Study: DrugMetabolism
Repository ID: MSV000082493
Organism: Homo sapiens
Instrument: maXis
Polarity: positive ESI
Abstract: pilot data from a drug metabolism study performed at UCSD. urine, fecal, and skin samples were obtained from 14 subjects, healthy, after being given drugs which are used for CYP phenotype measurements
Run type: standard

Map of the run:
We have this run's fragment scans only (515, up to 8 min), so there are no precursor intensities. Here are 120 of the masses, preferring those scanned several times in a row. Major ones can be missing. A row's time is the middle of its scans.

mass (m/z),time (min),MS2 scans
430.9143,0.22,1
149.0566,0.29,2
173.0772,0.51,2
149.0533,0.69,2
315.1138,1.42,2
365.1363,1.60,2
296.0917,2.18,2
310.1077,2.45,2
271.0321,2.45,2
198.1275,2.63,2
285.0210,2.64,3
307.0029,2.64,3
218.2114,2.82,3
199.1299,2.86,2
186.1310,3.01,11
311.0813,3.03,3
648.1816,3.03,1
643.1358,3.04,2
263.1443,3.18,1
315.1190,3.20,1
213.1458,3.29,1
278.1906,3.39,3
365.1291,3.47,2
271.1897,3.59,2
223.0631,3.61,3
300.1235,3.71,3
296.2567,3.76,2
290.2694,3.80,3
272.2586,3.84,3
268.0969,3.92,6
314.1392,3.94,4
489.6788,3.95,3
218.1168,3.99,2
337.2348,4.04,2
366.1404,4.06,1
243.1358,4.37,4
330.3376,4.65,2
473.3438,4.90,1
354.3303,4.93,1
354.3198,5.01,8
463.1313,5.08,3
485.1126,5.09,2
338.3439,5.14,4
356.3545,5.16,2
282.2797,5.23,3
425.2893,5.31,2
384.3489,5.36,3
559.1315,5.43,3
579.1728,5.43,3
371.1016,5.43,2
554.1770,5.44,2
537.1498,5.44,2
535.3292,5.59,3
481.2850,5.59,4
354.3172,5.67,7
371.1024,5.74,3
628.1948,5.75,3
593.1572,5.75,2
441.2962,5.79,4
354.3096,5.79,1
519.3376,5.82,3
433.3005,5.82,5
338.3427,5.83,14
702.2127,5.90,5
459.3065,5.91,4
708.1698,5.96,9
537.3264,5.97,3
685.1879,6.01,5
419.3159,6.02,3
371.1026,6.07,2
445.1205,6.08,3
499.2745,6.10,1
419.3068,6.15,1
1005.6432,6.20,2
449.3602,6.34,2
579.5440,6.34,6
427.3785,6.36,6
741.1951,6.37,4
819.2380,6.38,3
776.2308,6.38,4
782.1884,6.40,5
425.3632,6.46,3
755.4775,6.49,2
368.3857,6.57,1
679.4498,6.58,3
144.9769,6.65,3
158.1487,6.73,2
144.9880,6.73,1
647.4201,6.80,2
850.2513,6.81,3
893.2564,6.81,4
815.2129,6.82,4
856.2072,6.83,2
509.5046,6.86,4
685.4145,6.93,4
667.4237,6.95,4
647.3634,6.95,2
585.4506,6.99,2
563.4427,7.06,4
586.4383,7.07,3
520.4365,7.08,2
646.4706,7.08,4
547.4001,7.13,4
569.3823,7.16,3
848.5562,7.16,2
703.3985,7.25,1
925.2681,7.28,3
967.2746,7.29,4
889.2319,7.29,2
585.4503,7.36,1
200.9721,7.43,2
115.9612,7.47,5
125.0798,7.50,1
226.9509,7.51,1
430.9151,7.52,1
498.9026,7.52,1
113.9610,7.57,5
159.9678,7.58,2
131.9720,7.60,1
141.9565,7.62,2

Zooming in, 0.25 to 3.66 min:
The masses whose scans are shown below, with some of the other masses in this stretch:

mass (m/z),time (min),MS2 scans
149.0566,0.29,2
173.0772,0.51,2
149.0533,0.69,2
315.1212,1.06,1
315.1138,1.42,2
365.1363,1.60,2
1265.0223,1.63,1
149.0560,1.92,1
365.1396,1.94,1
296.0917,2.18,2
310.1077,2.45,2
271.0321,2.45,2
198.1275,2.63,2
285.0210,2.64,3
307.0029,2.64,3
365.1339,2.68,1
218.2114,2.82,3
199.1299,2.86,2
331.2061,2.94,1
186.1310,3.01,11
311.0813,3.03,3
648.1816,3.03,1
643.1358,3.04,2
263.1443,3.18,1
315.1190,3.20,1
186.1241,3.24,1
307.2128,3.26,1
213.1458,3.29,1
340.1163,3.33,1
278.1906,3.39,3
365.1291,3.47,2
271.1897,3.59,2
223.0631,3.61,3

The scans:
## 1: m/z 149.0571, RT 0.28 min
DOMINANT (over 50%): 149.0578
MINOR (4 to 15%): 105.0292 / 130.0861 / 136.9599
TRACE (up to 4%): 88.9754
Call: Best ion formula, uncertain: C7H10NaO2+. A better scan would help confirm this.

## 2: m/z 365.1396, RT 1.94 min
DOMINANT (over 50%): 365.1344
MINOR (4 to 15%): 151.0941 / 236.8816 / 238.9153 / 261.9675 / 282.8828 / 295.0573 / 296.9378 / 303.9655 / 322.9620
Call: Best ion formula, uncertain: C20H22NaO5+. This ion alone may not settle the call.

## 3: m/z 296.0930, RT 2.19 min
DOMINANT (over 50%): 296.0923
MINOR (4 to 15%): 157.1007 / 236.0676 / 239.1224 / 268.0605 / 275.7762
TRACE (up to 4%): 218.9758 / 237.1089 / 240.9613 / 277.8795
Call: Mass differences fit C2H4 to 268.0605. Fragments with one fitting formula: 157.1007 C12H13+. Formula: undetermined. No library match.

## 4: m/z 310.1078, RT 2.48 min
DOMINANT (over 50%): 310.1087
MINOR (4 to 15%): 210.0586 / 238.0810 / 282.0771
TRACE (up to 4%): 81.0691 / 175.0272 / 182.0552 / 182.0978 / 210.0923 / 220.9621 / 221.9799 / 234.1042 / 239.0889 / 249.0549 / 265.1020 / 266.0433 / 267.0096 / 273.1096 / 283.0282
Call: Best ion formula, uncertain: C18H16NO4+. A better scan would help confirm this. Estimated probability 0.73.
Assigned peaks: 310.1087 = C18H16NO4+ (precursor); 282.0771 = C16H12NO4+; 266.0433 = C15H8NO4+; 249.0549 = C16H9O3+; 210.0923 = C14H12NO+; 81.0691 = C6H9+
Possible structures for C18H15NO4 [M+H]+ (probability): 0.11 ethyl 4-(1,3-dioxo-4H-isoquinolin-2-yl)benzoate, CCOC(=O)c1ccc(N2C(=O)Cc3ccccc3C2=O)cc1; 0.89 something else

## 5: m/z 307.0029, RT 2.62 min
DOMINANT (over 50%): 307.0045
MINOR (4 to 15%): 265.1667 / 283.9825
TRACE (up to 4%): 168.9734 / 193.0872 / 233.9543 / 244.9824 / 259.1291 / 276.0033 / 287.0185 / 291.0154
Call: Composition C10H9ClN4NaO2S+; not identified further. This ion alone may not settle the call.

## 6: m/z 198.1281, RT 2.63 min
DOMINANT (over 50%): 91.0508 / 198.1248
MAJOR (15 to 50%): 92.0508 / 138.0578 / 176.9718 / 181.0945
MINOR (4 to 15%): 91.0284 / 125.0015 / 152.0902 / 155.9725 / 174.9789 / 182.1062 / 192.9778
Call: Composition C14H16N+; not identified further. A better scan would help confirm this.

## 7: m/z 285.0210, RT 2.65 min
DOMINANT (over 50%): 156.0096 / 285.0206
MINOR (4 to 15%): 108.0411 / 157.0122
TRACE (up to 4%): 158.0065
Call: [M+H]+ of C10H9ClN4O2S, probably Sulfachloropyridazine, Nc1ccc(S(=O)(=O)Nc2ccc(Cl)nn2)cc1. Estimated probability 0.90.
Assigned peaks: 285.0206 = C10H10ClN4O2S+ (precursor); 156.0096 = C6H6NO2S+ from *S(=O)(=O)c1ccc(N)cc1
Possible structures for C10H9ClN4O2S [M+H]+ (probability): 0.90 Sulfachloropyridazine, Nc1ccc(S(=O)(=O)Nc2ccc(Cl)nn2)cc1; 0.04 Sulfaclozine, Nc1ccc(S(=O)(=O)Nc2cncc(Cl)n2)cc1; 0.06 something else

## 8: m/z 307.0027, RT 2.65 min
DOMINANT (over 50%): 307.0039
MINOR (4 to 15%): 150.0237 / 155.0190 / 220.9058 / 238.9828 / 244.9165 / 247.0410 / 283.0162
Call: Appears at about the same time as scan 7, and together they fit one molecule, C10H9ClN4O2S, as [M+H]+ there and [M+Na]+ here. So this ion is probably C10H9ClN4NaO2S+.

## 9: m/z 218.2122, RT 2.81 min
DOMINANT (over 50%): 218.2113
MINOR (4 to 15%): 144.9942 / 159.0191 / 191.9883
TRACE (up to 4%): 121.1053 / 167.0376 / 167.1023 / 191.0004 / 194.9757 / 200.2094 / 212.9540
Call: Best ion formula, uncertain: C12H28NO2+. A better scan would help confirm this.

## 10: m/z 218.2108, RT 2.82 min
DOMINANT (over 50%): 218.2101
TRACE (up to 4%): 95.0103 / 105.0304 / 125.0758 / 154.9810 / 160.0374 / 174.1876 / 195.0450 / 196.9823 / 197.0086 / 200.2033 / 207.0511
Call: Best ion formula, uncertain: C12H28NO2+. A better scan would help confirm this.

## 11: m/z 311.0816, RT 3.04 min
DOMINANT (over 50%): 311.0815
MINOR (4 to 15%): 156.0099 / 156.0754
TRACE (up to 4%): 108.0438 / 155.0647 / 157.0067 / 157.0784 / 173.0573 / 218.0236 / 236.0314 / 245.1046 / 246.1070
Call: Level 2: Sulfadimethoxine | C12H14N4O4S | [M+H]+ | COc1cc(NS(=O)(=O)c2ccc(N)cc2)nc(OC)n1.
Assigned peaks: 311.0815 = C12H15N4O4S+ (precursor); 245.1046 = C12H13N4O2+; 218.0236 = C6H8N3O4S+ from *S(=O)(=O)Nc1cc(OC)nc(OC)n1; 156.0754 = C6H10N3O2+ from *Nc1cc(OC)nc(OC)n1; 156.0099 = C6H6NO2S+ from *S(=O)(=O)c1ccc(N)cc1; 108.0438 = C6H6NO+

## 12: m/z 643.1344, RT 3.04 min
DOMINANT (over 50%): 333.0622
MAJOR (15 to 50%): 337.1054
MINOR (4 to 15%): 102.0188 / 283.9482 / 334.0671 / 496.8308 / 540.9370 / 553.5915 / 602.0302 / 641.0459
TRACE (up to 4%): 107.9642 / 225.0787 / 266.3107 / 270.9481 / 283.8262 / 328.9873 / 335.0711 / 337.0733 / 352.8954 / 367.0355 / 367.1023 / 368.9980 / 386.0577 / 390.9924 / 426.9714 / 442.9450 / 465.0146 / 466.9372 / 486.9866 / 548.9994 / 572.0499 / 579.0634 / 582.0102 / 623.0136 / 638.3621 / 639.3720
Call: Appears at about the same time as scan 11, and together they fit one molecule, C12H14N4O4S, as [M+H]+ there and [2M+Na]+ here. So this ion is probably C24H28N8NaO8S2+.
Assigned peaks: 102.0188 = C3H4NO3+

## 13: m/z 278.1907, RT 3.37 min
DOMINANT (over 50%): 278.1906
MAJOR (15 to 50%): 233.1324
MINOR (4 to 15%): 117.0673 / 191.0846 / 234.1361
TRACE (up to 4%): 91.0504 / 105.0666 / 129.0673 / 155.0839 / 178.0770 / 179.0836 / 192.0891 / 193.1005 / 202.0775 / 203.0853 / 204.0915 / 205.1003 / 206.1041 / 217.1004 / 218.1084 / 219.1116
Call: Composition C20H24N+; not identified further. A better scan would help confirm this. Estimated probability 0.98.
Assigned peaks: 278.1906 = C20H24N+ (precursor); 233.1324 = C18H17+; 205.1003 = C16H13+; 191.0846 = C15H11+; 179.0836 = C14H11+; 155.0839 = C12H11+

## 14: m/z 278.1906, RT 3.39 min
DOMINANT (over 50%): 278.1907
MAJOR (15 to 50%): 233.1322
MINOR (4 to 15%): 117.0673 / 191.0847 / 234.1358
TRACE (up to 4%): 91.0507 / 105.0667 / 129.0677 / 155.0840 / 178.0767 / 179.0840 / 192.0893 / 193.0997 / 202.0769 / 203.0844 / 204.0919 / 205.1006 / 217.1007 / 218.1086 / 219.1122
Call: Composition C20H24N+; not identified further. A better scan would help confirm this. Estimated probability 0.98.
Assigned peaks: 278.1907 = C20H24N+ (precursor); 233.1322 = C18H17+; 205.1006 = C16H13+; 191.0847 = C15H11+; 179.0840 = C14H11+; 155.0840 = C12H11+

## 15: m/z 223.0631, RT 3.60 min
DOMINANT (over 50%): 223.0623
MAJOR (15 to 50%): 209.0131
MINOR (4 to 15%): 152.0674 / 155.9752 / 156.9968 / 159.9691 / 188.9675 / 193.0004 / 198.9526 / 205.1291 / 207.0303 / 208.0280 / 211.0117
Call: Likely siloxane background ion. A better scan would help confirm this. Estimated probability 0.93.

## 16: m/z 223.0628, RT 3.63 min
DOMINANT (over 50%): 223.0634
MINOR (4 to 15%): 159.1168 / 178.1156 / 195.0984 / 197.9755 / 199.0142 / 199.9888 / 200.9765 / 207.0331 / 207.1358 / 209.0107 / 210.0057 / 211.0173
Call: Likely siloxane background ion. A better scan would help confirm this. Estimated probability 0.93.

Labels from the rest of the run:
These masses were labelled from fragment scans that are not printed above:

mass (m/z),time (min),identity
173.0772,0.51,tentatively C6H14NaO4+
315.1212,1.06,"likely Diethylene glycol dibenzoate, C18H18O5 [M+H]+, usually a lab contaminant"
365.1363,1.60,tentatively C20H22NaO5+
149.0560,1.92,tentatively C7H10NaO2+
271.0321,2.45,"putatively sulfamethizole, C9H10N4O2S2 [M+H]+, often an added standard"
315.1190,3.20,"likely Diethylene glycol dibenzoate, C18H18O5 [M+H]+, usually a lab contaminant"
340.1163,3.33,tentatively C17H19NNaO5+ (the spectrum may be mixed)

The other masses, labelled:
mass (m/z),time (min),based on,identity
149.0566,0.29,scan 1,tentatively C7H10NaO2+
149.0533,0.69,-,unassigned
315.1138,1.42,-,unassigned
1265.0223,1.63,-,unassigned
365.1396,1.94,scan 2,tentatively C20H22NaO5+
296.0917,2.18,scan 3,unassigned
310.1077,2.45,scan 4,tentatively C18H16NO4+
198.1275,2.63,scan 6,probably C14H16N+
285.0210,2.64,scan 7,"likely Sulfachloropyridazine, C10H9ClN4O2S [M+H]+, often an added standard"
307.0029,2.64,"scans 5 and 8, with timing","probably [M+Na]+ of the molecule that gives 285.0210 (likely Sulfachloropyridazine), often an added standard"
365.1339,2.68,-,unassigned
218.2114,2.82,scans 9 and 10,tentatively C12H28NO2+
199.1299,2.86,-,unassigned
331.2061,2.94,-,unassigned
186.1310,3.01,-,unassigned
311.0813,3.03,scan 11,"putatively Sulfadimethoxine, C12H14N4O4S [M+H]+, often an added standard"
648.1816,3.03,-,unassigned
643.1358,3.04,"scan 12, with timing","probably [2M+Na]+ of the molecule that gives 311.0813 (putatively Sulfadimethoxine), often an added standard"
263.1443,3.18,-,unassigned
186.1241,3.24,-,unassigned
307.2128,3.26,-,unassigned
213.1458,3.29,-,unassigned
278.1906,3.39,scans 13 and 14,probably C20H24N+
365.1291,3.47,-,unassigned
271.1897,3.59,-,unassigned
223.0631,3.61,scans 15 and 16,probably a siloxane background ion

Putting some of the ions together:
- At 2.64 min, 2 masses probably come from one molecule, likely Sulfachloropyridazine (C10H9ClN4O2S), often an added standard: 285.0210 [M+H]+ and 307.0029 [M+Na]+.
- At 3.03 min, 2 masses probably come from one molecule, putatively Sulfadimethoxine (C12H14N4O4S), often an added standard: 311.0813 [M+H]+ and 643.1358 [2M+Na]+.